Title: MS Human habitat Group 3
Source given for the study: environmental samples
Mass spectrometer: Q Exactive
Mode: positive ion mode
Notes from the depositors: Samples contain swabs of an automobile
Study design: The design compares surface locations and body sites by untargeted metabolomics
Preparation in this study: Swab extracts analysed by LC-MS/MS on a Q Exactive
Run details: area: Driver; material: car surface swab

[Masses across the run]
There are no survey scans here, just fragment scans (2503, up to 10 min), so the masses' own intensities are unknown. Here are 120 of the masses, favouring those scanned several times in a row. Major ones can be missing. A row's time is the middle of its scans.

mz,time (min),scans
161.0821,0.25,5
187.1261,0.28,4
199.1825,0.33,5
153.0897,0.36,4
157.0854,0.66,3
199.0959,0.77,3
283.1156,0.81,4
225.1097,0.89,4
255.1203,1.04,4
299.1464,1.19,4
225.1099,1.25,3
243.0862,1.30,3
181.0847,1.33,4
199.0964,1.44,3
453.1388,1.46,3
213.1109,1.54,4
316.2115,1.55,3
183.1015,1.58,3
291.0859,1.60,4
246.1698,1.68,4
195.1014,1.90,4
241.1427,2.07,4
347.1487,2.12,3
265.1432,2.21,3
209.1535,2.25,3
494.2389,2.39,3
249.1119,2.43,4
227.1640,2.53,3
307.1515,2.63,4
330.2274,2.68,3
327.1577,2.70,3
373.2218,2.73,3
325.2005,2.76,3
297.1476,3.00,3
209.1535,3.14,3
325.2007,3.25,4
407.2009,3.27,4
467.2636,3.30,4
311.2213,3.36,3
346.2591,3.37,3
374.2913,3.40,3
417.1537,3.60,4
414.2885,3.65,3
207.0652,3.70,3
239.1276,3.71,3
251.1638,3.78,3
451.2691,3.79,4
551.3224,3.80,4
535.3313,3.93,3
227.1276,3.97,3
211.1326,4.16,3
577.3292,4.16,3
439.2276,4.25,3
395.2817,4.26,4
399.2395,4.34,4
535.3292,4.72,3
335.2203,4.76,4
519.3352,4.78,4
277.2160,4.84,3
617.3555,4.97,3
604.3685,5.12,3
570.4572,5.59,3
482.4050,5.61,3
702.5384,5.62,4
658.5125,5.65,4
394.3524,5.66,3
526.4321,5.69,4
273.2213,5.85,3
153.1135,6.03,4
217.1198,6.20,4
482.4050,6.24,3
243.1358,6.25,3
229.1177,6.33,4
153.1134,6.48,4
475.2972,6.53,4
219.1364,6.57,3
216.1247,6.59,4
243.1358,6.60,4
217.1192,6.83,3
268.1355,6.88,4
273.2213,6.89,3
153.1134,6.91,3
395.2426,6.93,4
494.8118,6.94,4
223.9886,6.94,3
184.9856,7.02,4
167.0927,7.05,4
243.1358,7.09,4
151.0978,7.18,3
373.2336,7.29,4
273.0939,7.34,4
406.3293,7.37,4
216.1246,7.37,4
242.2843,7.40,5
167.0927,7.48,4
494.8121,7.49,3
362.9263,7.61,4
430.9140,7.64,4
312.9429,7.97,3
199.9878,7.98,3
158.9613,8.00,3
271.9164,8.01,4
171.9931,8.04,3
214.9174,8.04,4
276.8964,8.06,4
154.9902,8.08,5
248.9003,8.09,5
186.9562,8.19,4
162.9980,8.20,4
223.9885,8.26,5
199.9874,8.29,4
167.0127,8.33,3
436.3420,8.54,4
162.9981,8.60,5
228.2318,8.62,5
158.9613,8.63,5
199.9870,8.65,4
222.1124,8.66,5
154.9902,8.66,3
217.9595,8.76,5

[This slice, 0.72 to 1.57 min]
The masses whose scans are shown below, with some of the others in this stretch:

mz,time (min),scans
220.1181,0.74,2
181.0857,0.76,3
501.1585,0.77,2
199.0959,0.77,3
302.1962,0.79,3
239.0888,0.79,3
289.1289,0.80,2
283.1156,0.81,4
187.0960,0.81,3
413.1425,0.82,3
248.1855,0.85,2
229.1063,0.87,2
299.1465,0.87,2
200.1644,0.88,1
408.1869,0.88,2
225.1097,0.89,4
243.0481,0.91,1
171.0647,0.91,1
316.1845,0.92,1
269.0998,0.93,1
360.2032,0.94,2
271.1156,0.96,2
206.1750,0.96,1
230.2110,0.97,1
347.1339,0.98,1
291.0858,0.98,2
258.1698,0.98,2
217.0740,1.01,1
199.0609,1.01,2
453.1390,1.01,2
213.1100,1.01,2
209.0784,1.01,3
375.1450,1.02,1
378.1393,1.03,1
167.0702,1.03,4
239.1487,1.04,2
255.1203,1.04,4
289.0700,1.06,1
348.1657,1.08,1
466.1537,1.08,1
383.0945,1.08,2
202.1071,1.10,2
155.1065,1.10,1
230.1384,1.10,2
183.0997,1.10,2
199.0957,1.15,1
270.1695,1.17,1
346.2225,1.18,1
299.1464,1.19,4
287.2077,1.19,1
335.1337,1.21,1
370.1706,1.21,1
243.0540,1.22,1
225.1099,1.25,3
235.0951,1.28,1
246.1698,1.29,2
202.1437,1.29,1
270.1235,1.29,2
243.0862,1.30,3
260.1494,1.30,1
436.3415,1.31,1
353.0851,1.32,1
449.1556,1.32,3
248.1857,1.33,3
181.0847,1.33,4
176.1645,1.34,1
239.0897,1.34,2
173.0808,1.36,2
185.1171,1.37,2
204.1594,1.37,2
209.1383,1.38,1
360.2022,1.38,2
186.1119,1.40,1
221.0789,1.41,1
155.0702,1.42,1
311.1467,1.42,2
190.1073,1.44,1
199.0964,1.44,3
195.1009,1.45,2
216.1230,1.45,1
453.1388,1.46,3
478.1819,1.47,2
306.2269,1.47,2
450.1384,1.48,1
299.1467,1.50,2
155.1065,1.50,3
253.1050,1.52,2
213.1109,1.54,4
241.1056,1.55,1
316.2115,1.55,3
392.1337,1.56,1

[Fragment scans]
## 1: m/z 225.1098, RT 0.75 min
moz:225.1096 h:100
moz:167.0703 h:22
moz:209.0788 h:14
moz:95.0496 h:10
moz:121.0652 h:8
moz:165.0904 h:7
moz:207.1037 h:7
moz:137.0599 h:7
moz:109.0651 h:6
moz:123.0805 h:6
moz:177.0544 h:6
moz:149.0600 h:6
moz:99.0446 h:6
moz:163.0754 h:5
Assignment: Ion C10H18NaO4+, likely [M+Na]+ of C10H18O4; structure open.

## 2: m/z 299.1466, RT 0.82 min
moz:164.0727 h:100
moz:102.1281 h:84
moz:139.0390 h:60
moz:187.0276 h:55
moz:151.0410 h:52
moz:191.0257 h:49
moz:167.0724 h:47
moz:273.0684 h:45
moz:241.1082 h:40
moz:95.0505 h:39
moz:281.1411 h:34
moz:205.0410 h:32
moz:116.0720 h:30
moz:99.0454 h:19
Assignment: Small ions: 102.1281 C6H16N+. Formula: undetermined. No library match.

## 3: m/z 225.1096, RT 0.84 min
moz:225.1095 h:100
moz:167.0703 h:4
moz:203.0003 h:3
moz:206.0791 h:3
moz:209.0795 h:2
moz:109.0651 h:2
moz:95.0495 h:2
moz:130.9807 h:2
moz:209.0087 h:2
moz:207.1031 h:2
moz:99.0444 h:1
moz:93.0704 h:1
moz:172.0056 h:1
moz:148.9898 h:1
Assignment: Ion formula probably C10H18NaO4+. This scan alone may not settle the call.

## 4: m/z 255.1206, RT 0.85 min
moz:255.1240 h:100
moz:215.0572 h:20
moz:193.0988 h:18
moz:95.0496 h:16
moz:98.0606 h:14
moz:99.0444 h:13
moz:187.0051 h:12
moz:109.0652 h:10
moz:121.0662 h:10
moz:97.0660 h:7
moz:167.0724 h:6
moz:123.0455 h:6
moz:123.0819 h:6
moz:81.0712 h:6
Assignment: Small ions: 99.0444 C5H7O2+, 98.0606 C5H8NO+. Formula: undetermined. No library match.

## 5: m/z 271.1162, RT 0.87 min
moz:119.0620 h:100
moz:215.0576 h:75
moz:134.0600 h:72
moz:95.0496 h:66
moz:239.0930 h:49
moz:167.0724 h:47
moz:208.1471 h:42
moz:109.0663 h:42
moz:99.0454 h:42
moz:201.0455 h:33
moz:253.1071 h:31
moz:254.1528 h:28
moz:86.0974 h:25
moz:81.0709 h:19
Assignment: Precursor loses H2O to 253.1071. Small ions: 95.0496 C6H7O+. Formula: undetermined. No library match.

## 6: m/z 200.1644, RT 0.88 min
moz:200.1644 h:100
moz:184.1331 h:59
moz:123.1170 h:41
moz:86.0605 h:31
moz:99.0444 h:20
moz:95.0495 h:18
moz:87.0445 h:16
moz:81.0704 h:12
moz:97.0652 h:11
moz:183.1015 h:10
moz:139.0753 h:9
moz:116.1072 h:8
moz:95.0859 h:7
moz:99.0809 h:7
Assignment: The ion is C11H22NO2+. (p = 1.00).
Peak assignments:
  81.0704 C6H9+
  87.0445 C4H7O2+
  95.0495 C6H7O+
  95.0859 C7H11+
  97.0652 C6H9O+
  99.0444 C5H7O2+
  99.0809 C6H11O+
  123.1170 C9H15+ (C2H7NO2 lost)
  184.1331 C10H18NO2+ (CH4 lost)
  200.1644 precursor

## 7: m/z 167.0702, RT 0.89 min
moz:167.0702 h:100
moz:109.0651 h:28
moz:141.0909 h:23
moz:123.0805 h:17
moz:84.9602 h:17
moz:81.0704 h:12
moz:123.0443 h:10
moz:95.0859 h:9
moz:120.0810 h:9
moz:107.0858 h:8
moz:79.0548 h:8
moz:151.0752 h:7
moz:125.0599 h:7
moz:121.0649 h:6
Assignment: Precursor loses C2H2O to 125.0599, CH2O2 to 121.0649, C3H2O3 to 81.0704. Small ions: 125.0599 C7H9O2+, 123.0443 C7H7O2+, 121.0649 C8H9O+, 109.0651 C7H9O+, 107.0858 C8H11+, 95.0859 C7H11+, 81.0704 C6H9+, 79.0548 C6H7+. Formula: undetermined. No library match.

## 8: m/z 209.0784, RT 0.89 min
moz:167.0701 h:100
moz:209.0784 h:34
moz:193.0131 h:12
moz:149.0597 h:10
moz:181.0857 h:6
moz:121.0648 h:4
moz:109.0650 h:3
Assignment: Ion C9H14NaO4+, likely [M+Na]+ of C9H14O4; structure open. This scan alone may not settle the call. (p = 0.72).
Peak assignments:
  121.0648 C8H9O+
  149.0597 C9H9O2+
  167.0701 C9H11O3+
  209.0784 precursor

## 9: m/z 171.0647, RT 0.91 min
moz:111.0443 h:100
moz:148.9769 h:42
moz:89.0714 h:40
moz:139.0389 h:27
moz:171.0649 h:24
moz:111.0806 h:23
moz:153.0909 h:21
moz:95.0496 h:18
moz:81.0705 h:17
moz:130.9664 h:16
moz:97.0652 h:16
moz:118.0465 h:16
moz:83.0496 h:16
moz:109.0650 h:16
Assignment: Ion C8H11O4+, likely [M+H]+ of C8H10O4; structure open. (p = 0.94).
Peak assignments:
  81.0705 C6H9+ (C2H2O4 lost)
  83.0496 C5H7O+ (C3H4O3 lost)
  95.0496 C6H7O+ (C2H4O3 lost)
  97.0652 C6H9O+ (C2H2O3 lost)
  109.0650 C7H9O+ (CH2O3 lost)
  111.0443 C6H7O2+ (C2H4O2 lost)
  139.0389 C7H7O3+ (CH4O lost)
  171.0649 precursor

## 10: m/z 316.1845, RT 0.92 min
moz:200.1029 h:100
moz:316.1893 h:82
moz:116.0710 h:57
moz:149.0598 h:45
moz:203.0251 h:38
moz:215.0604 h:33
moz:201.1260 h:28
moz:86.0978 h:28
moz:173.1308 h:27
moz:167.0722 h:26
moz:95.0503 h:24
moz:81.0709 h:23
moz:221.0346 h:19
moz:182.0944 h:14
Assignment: Small ions: 116.0710 C5H10NO2+. Formula: undetermined. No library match.

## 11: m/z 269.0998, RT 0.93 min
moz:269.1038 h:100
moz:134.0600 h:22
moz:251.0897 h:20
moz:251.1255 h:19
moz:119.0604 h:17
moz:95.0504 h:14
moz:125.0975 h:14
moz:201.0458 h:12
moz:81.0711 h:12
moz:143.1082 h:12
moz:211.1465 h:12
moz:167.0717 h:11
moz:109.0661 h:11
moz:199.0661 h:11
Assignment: Precursor loses H2O to 251.0897. Small ions: 119.0604 C7H7N2+. Formula: undetermined. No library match.

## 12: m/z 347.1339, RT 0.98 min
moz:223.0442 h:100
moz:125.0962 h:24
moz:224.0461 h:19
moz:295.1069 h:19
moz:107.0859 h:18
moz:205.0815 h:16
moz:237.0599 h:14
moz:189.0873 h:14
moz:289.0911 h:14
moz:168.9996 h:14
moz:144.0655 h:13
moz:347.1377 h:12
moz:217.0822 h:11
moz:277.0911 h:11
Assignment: Small ions: 144.0655 C6H10NO3+, 107.0859 C8H11+. Formula: undetermined. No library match.

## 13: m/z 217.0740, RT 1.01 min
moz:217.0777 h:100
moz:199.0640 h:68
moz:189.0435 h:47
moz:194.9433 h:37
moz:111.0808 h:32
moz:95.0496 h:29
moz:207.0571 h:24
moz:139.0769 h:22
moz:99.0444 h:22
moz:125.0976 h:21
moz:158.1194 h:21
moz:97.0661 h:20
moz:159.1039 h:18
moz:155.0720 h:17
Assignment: Precursor loses H2O to 199.0640, C2H4 to 189.0435. Small ions: 111.0808 C7H11O+, 99.0444 C5H7O2+, 95.0496 C6H7O+. Formula: undetermined. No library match.

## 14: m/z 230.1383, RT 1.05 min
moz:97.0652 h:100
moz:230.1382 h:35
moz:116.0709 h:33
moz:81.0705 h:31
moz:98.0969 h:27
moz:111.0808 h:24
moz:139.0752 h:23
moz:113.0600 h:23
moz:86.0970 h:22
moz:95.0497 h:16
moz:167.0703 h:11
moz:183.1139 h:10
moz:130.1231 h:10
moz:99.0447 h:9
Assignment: The ion is C11H20NO4+. (p = 0.95).
Peak assignments:
  81.0705 C6H9+
  86.0970 C5H12N+
  95.0497 C6H7O+
  97.0652 C6H9O+
  98.0969 C6H12N+
  99.0447 C5H7O2+
  111.0808 C7H11O+
  113.0600 C6H9O2+
  116.0709 C5H10NO2+
  130.1231 C7H16NO+
  139.0752 C8H11O2+ (C3H9NO2 lost)
  167.0703 C9H11O3+
  230.1382 precursor

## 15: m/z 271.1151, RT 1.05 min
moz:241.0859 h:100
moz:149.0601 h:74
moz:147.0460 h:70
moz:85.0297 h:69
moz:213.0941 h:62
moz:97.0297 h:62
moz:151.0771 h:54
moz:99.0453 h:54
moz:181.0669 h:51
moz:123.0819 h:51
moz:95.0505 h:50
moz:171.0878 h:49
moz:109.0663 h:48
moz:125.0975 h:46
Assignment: Small ions: 171.0878 C6H11N4O2+. Formula: undetermined. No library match.

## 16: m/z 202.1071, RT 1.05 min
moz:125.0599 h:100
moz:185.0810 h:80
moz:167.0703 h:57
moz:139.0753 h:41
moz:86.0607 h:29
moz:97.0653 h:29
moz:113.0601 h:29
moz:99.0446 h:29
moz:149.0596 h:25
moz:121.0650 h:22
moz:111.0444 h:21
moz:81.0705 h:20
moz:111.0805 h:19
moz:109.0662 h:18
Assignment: The ion is C9H16NO4+. (p = 1.00).
Peak assignments:
  81.0705 C6H9+
  97.0653 C6H9O+
  99.0446 C5H7O2+
  111.0444 C6H7O2+ (C3H9NO2 lost)
  111.0805 C7H11O+ (C2H5NO3 lost)
  113.0601 C6H9O2+ (C3H7NO2 lost)
  121.0650 C8H9O+
  125.0599 C7H9O2+ (C2H7NO2 lost)
  139.0753 C8H11O2+ (CH5NO2 lost)
  149.0596 C9H9O2+ (2 H2O + NH3 lost)
  167.0703 C9H11O3+ (H2O + NH3 lost)
  185.0810 C9H13O4+ (NH3 lost)

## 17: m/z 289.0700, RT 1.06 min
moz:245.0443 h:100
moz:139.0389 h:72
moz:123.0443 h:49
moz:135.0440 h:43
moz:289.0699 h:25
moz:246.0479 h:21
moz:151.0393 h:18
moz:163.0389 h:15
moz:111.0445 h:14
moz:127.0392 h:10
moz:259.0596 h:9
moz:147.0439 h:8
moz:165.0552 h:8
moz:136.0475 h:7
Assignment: Ion C15H13O6+; neutral C15H12O6, RDBE 10; structure open.
Peak assignments:
  111.0445 C6H7O2+
  123.0443 C7H7O2+
  127.0392 C6H7O3+
  135.0440 C8H7O2+
  139.0389 C7H7O3+
  147.0439 C9H7O2+
  151.0393 C8H7O3+
  163.0389 C9H7O3+
  165.0552 C9H9O3+
  245.0443 C13H9O5+ (C2H4O lost)
  259.0596 C14H11O5+ (CH2O lost)
  289.0699 precursor

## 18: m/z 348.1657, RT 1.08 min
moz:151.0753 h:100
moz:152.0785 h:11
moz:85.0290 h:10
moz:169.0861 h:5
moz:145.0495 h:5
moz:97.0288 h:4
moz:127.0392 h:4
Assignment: Level 3: C15H22O8 | [M+NH4]+ | Homovanillyl alcohol 4-O-glucoside or isomer | COc1cc(CCO)ccc1OC1OC(CO)C(O)C(O)C1O.
Peak assignments:
  85.0290 C4H5O2+
  145.0495 C6H9O4+
  151.0753 C9H11O2+
  169.0861 C9H13O3+

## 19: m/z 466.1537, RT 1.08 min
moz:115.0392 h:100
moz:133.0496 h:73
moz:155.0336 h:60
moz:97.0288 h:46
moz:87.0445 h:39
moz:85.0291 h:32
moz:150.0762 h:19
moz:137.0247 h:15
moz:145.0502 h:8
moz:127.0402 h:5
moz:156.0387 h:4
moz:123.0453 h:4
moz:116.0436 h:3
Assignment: Ion C18H28NO13+, likely [M+NH4]+ of C18H24O13; structure open. (p = 1.00).
Peak assignments:
  85.0291 C4H5O2+
  87.0445 C4H7O2+
  97.0288 C5H5O2+
  115.0392 C5H7O3+
  133.0496 C5H9O4+
  145.0502 C6H9O4+
  150.0762 C5H12NO4+
  155.0336 C7H7O4+
Candidates for C18H24O13 [M+NH4]+, with the chance of each:
  13% O=C(OC1OC(COC2OCC(O)(CO)C2O)C(O)C(O)C1O)c1ccc(O)c(O)c1
  4% O=C(O)c1ccc(O)c(OC2OC(COC3OCC(O)(CO)C3O)C(O)C(O)C2O)c1 (in silico)
  4% O=C(O)c1ccc(OC2OC(COC3OCC(O)(CO)C3O)C(O)C(O)C2O)c(O)c1 (in silico)
  79% other

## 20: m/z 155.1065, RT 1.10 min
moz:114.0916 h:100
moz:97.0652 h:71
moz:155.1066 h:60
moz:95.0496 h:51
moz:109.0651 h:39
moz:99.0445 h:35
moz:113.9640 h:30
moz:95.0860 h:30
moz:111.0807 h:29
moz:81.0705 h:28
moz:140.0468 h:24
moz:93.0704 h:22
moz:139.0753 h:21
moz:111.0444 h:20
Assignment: Ion C9H15O2+, likely [M+H]+ of C9H14O2; structure open. (p = 0.82).
Peak assignments:
  81.0705 C6H9+ (C3H6O2 lost)
  93.0704 C7H9+ (C2H6O2 lost)
  95.0496 C6H7O+ (C3H8O lost)
  95.0860 C7H11+ (C2H4O2 lost)
  97.0652 C6H9O+ (C3H6O lost)
  99.0445 C5H7O2+ (C4H8 lost)
  109.0651 C7H9O+ (C2H6O lost)
  111.0444 C6H7O2+ (C3H8 lost)
  111.0807 C7H11O+ (C2H4O lost)
  139.0753 C8H11O2+ (CH4 lost)
  155.1066 precursor

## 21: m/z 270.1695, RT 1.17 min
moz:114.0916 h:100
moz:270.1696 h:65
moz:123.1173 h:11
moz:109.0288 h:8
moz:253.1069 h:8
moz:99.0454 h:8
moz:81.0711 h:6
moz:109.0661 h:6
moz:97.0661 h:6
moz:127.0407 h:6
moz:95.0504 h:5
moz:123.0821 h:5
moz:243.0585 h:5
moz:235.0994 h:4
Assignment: Ion C14H24NO4+, likely [M+H]+ of C14H23NO4; structure open. (p = 0.82).
Peak assignments:
  109.0288 C6H5O2+
  114.0916 C6H12NO+
  123.1173 C9H15+
  270.1696 precursor

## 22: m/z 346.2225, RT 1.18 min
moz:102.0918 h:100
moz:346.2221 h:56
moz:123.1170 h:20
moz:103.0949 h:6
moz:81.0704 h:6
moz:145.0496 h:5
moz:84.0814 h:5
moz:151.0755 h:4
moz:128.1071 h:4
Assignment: The ion is C17H32NO6+. (p = 0.99).
Peak assignments:
  81.0704 C6H9+
  84.0814 C5H10N+
  102.0918 C5H12NO+
  123.1170 C9H15+
  145.0496 C6H9O4+
  151.0755 C9H11O2+
  346.2221 precursor

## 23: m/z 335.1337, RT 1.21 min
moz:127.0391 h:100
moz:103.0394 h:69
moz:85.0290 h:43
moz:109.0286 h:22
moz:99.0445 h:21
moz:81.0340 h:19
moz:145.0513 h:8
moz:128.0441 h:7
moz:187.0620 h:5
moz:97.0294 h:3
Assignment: Ion C14H23O9+, likely [M+H]+ of C14H22O9; structure open. (p = 0.76).
Peak assignments:
  81.0340 C5H5O+
  85.0290 C4H5O2+
  99.0445 C5H7O2+
  103.0394 C4H7O3+
  109.0286 C6H5O2+
  127.0391 C6H7O3+

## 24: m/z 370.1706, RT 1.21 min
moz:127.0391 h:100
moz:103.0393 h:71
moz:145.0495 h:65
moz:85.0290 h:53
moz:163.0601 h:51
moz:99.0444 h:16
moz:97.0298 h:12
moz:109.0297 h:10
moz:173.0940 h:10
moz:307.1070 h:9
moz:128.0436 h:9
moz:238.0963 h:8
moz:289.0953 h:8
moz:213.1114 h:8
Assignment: Ion C14H28NO10+, likely [M+NH4]+ of C14H24O10; structure open. (p = 0.99).
Peak assignments:
  85.0290 C4H5O2+
  99.0444 C5H7O2+
  103.0393 C4H7O3+
  127.0391 C6H7O3+
  145.0495 C6H9O4+
  163.0601 C6H11O5+
  213.1114 C11H17O4+
Candidates for C14H24O10 [M+NH4]+, with the chance of each:
  23% CCOC1OC(COC(=O)CC(C)(O)CC(=O)O)C(O)C(O)C1O
  7% CCOC1OC(CO)C(OC(=O)CC(C)(O)CC(=O)O)C(O)C1O
  70% other

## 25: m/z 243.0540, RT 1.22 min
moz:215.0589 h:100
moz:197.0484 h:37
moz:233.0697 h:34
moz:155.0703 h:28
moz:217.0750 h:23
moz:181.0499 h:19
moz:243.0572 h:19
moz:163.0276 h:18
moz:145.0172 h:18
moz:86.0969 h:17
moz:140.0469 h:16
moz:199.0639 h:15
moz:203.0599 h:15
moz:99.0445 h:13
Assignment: Precursor loses CO to 215.0589, CO2 to 199.0639, CH2O2 to 197.0484. Small ions: 155.0703 C8H11O3+, 99.0445 C5H7O2+. Formula: undetermined. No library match.

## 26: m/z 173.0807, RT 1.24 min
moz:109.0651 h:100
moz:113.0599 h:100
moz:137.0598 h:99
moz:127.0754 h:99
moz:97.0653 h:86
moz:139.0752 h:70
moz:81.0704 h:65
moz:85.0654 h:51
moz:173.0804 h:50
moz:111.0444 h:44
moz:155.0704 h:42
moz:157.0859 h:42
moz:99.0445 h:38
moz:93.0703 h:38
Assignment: The ion is C8H13O4+. (p = 1.00).
Peak assignments:
  81.0704 C6H9+ (C2H4O4 lost)
  85.0654 C5H9O+ (C3H4O3 lost)
  93.0703 C7H9+ (CH4O4 lost)
  97.0653 C6H9O+ (C2H4O3 lost)
  99.0445 C5H7O2+ (C3H6O2 lost)
  109.0651 C7H9O+ (CH2O2 + H2O lost)
  111.0444 C6H7O2+ (C2H6O2 lost)
  113.0599 C6H9O2+ (C2H4O2 lost)
  127.0754 C7H11O2+ (CH2O2 lost)
  137.0598 C8H9O2+ (2 H2O lost)
  155.0704 C8H11O3+ (H2O lost)
  173.0804 precursor

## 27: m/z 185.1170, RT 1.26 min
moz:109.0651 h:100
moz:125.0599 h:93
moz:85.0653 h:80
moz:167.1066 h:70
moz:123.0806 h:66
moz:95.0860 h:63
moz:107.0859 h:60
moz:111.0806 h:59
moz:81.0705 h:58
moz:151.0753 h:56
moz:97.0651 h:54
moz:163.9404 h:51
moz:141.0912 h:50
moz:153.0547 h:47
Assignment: The ion is C10H17O3+. (p = 0.94).
Peak assignments:
  81.0705 C6H9+
  85.0653 C5H9O+
  95.0860 C7H11+ (C3H6O3 lost)
  97.0651 C6H9O+ (C4H8O2 lost)
  107.0859 C8H11+ (C2H6O3 lost)
  109.0651 C7H9O+ (C3H8O2 lost)
  111.0806 C7H11O+ (C3H6O2 lost)
  125.0599 C7H9O2+ (C3H8O lost)
  141.0912 C8H13O2+ (C2H4O lost)
  151.0753 C9H11O2+
  167.1066 C10H15O2+ (H2O lost)

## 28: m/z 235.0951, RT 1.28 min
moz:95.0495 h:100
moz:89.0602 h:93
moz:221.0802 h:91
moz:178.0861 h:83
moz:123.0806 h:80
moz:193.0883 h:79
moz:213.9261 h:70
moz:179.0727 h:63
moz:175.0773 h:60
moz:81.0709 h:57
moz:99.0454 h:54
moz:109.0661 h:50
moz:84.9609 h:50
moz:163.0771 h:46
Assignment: Ion formula probably C11H16NaO4+. Another ion of the same compound would help confirm this.

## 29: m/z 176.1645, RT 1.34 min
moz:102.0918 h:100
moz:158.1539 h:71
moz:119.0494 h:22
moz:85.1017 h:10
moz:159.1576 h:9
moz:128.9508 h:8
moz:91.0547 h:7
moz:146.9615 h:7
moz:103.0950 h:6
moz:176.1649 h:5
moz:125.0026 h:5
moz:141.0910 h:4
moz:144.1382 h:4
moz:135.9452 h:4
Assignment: Ion C9H22NO2+, likely [M+H]+ of C9H21NO2; structure open. (p = 0.84).
Peak assignments:
  85.1017 C6H13+ (C3H9NO2 lost)
  102.0918 C5H12NO+ (C4H10O lost)
  158.1539 C9H20NO+ (H2O lost)
  176.1649 precursor

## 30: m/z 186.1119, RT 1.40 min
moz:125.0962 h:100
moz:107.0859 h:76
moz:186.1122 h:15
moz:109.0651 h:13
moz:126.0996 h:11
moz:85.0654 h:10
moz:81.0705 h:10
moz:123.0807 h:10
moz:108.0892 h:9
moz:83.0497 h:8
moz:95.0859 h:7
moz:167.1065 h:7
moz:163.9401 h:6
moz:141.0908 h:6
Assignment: The ion is C9H16NO3+. (p = 0.96).
Peak assignments:
  81.0705 C6H9+
  83.0497 C5H7O+
  85.0654 C5H9O+
  95.0859 C7H11+ (C2H5NO3 lost)
  107.0859 C8H11+ (CH5NO3 lost)
  109.0651 C7H9O+ (C2H7NO2 lost)
  141.0908 C8H13O2+ (CH3NO lost)
  186.1122 precursor

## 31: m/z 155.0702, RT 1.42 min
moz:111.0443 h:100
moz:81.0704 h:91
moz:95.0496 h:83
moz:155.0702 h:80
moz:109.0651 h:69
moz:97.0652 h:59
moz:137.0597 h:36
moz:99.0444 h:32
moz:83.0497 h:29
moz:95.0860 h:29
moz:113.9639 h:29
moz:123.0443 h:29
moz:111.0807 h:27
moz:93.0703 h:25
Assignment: The ion is C8H11O3+. (p = 1.00).
Peak assignments:
  81.0704 C6H9+ (C2H2O3 lost)
  83.0497 C5H7O+ (C3H4O2 lost)
  93.0703 C7H9+ (CH2O3 lost)
  95.0496 C6H7O+ (C2H4O2 lost)
  97.0652 C6H9O+ (C2H2O2 lost)
  99.0444 C5H7O2+ (C3H4O lost)
  109.0651 C7H9O+ (CH2O2 lost)
  111.0443 C6H7O2+ (C2H4O lost)
  111.0807 C7H11O+ (CO2 lost)
  123.0443 C7H7O2+ (CH4O lost)
  137.0597 C8H9O2+ (H2O lost)
  155.0702 precursor

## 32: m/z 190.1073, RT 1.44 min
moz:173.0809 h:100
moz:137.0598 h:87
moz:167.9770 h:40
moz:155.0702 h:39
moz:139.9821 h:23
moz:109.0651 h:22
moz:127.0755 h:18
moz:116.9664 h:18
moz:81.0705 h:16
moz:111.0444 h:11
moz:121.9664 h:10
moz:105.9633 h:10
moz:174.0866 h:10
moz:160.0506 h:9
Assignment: Ion C8H16NO4+, likely [M+NH4]+ of C8H12O4; structure open. (p = 0.97).
Peak assignments:
  81.0705 C6H9+
  109.0651 C7H9O+
  111.0444 C6H7O2+
  127.0755 C7H11O2+ (CH5NO2 lost)
  137.0598 C8H9O2+ (2 H2O + NH3 lost)
  155.0702 C8H11O3+ (H2O + NH3 lost)
  173.0809 C8H13O4+ (NH3 lost)

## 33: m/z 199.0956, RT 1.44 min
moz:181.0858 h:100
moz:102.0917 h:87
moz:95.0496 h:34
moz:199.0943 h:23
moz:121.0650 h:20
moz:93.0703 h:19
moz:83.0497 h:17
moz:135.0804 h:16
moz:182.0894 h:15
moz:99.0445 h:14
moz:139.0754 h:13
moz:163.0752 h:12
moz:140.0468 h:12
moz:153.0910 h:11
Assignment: The ion is C10H15O4+. (p = 0.96).
Peak assignments:
  83.0497 C5H7O+
  93.0703 C7H9+
  95.0496 C6H7O+
  99.0445 C5H7O2+
  121.0650 C8H9O+ (C2H6O3 lost)
  139.0754 C8H11O2+ (C2H4O2 lost)
  140.0468 C7H8O3+•
  153.0910 C9H13O2+ (CH2O2 lost)
  163.0752 C10H11O2+ (2 H2O lost)
  181.0858 C10H13O3+ (H2O lost)
  199.0943 precursor

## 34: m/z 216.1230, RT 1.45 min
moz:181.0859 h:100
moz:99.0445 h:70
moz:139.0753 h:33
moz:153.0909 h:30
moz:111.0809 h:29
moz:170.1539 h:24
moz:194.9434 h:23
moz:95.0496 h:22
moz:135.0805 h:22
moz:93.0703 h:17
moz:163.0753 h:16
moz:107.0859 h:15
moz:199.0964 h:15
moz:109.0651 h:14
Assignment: The ion is C10H18NO4+. (p = 1.00).
Peak assignments:
  93.0703 C7H9+
  95.0496 C6H7O+
  99.0445 C5H7O2+
  107.0859 C8H11+
  109.0651 C7H9O+
  111.0809 C7H11O+
  139.0753 C8H11O2+ (C2H7NO2 lost)
  153.0909 C9H13O2+ (CH5NO2 lost)
  163.0753 C10H11O2+ (2 H2O + NH3 lost)
  181.0859 C10H13O3+ (H2O + NH3 lost)
  199.0964 C10H15O4+ (NH3 lost)

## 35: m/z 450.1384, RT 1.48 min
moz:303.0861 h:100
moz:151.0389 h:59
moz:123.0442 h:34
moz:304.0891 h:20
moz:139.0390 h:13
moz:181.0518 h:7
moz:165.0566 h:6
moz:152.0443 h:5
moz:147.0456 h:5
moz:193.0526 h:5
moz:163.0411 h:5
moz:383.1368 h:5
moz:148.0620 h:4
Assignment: Ion formula probably C21H24NO10+. (p = 0.52).
Peak assignments:
  123.0442 C7H7O2+
  139.0390 C7H7O3+
  151.0389 C8H7O3+
  303.0861 C16H15O6+

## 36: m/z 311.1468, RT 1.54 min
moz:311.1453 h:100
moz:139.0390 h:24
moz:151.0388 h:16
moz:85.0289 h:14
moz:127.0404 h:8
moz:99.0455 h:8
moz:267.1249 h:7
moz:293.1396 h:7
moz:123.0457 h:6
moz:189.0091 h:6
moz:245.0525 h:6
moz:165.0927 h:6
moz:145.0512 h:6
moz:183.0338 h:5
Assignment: Ion formula probably C14H24NaO6+.

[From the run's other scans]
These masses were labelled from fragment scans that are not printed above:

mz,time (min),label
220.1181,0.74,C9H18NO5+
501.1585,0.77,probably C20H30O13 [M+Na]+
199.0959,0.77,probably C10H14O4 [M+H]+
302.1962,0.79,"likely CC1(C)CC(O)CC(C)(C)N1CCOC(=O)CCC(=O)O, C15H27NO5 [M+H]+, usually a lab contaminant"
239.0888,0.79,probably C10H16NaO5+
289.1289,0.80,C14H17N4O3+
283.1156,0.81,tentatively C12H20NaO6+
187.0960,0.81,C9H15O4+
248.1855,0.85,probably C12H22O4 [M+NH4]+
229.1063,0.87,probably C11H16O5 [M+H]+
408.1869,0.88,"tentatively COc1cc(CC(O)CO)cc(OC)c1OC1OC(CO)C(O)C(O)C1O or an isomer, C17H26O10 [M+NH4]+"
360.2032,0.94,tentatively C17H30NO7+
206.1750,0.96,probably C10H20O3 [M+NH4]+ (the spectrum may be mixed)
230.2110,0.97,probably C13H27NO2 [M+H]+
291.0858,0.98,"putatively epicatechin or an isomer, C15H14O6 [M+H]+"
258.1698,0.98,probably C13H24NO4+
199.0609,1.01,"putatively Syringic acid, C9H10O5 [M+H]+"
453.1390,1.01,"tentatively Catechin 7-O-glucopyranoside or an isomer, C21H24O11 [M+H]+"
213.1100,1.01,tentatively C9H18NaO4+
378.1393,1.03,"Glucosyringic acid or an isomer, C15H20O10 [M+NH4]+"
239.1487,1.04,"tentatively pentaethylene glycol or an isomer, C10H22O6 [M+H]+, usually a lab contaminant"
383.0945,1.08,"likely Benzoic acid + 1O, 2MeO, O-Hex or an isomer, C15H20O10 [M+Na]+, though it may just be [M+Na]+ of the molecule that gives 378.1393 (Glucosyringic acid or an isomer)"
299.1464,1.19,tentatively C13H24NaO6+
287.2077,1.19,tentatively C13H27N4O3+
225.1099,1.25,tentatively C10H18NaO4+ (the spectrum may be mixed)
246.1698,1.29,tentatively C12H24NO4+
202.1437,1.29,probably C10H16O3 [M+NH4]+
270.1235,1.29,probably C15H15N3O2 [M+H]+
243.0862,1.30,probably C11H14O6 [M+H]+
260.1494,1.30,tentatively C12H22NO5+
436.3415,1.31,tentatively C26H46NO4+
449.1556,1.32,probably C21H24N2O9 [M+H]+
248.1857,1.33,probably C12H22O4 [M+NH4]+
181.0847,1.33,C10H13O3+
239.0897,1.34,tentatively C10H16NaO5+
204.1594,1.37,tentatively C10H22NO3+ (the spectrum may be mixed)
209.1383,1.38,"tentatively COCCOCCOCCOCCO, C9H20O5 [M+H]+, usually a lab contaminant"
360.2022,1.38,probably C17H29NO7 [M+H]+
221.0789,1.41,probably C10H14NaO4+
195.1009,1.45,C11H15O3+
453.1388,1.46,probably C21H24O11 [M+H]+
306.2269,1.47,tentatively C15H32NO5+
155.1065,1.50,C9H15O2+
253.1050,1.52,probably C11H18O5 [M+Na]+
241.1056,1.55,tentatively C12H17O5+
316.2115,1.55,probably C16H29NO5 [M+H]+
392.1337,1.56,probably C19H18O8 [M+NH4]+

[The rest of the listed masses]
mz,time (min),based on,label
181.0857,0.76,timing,probably [M+H-H2O]+ of the molecule that gives 199.0959 (C10H14O4)
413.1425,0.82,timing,probably [M+Na]+ of the molecule that gives 408.1869 (tentatively COc1cc(CC(O)CO)cc(OC)c1OC1OC(CO)C(O)C(O)C1O or an isomer)
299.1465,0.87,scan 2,unassigned
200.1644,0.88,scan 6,C11H22NO2+
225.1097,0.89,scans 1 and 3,probably C10H18O4 [M+Na]+
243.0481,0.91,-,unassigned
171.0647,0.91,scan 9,probably C8H10O4 [M+H]+
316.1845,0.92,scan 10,unassigned
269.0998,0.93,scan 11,unassigned
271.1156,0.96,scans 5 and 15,unassigned
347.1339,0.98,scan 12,unassigned
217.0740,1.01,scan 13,unassigned
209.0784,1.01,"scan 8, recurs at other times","probably C9H14O4 [M+Na]+ (perhaps background, or a peak's tail)"
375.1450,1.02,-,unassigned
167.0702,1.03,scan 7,unassigned
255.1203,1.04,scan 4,unassigned
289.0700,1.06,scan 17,C15H13O6+
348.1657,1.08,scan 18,"tentatively Homovanillyl alcohol 4-O-glucoside or an isomer, C15H22O8 [M+NH4]+"
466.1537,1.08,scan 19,probably C18H24O13 [M+NH4]+
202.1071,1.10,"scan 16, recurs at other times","C9H16NO4+ (perhaps background, or a peak's tail)"
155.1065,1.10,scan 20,probably C9H14O2 [M+H]+
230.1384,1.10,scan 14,C11H20NO4+
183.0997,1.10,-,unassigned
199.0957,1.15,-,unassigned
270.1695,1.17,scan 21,probably C14H23NO4 [M+H]+
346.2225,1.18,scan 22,C17H32NO6+
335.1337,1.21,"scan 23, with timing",probably [M+H-H2O]+ of the molecule that gives 370.1706 (C14H24O10)
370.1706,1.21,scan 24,probably C14H24O10 [M+NH4]+
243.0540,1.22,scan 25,unassigned
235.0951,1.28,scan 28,tentatively C11H16NaO4+
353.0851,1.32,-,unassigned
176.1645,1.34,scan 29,probably C9H21NO2 [M+H]+
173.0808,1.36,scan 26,C8H13O4+
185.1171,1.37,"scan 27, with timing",probably [M+H]+ of the molecule that gives 202.1437 (C10H16O3)
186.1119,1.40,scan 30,C9H16NO3+
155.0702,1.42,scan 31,C8H11O3+
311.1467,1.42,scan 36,tentatively C14H24NaO6+
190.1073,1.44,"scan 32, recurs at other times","probably C8H12O4 [M+NH4]+ (perhaps background, or a peak's tail)"
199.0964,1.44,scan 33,C10H15O4+
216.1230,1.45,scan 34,C10H18NO4+
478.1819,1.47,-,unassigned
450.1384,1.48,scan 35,tentatively C21H24NO10+
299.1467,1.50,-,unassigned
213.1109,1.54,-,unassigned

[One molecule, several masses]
- At 0.77 min, 2 masses probably come from one molecule, C10H14O4: 199.0959 [M+H]+ and 181.0857 [M+H-H2O]+.
- At 0.88 min, 2 masses probably come from one molecule, tentatively COc1cc(CC(O)CO)cc(OC)c1OC1OC(CO)C(O)C(O)C1O or an isomer (C17H26O10): 408.1869 [M+NH4]+ and 413.1425 [M+Na]+.
- At 1.21 min, 2 masses probably come from one molecule, C14H24O10: 370.1706 [M+NH4]+ and 335.1337 [M+H-H2O]+.
- At 1.29 min, 2 masses probably come from one molecule, C10H16O3: 202.1437 [M+NH4]+ and 185.1171 [M+H]+.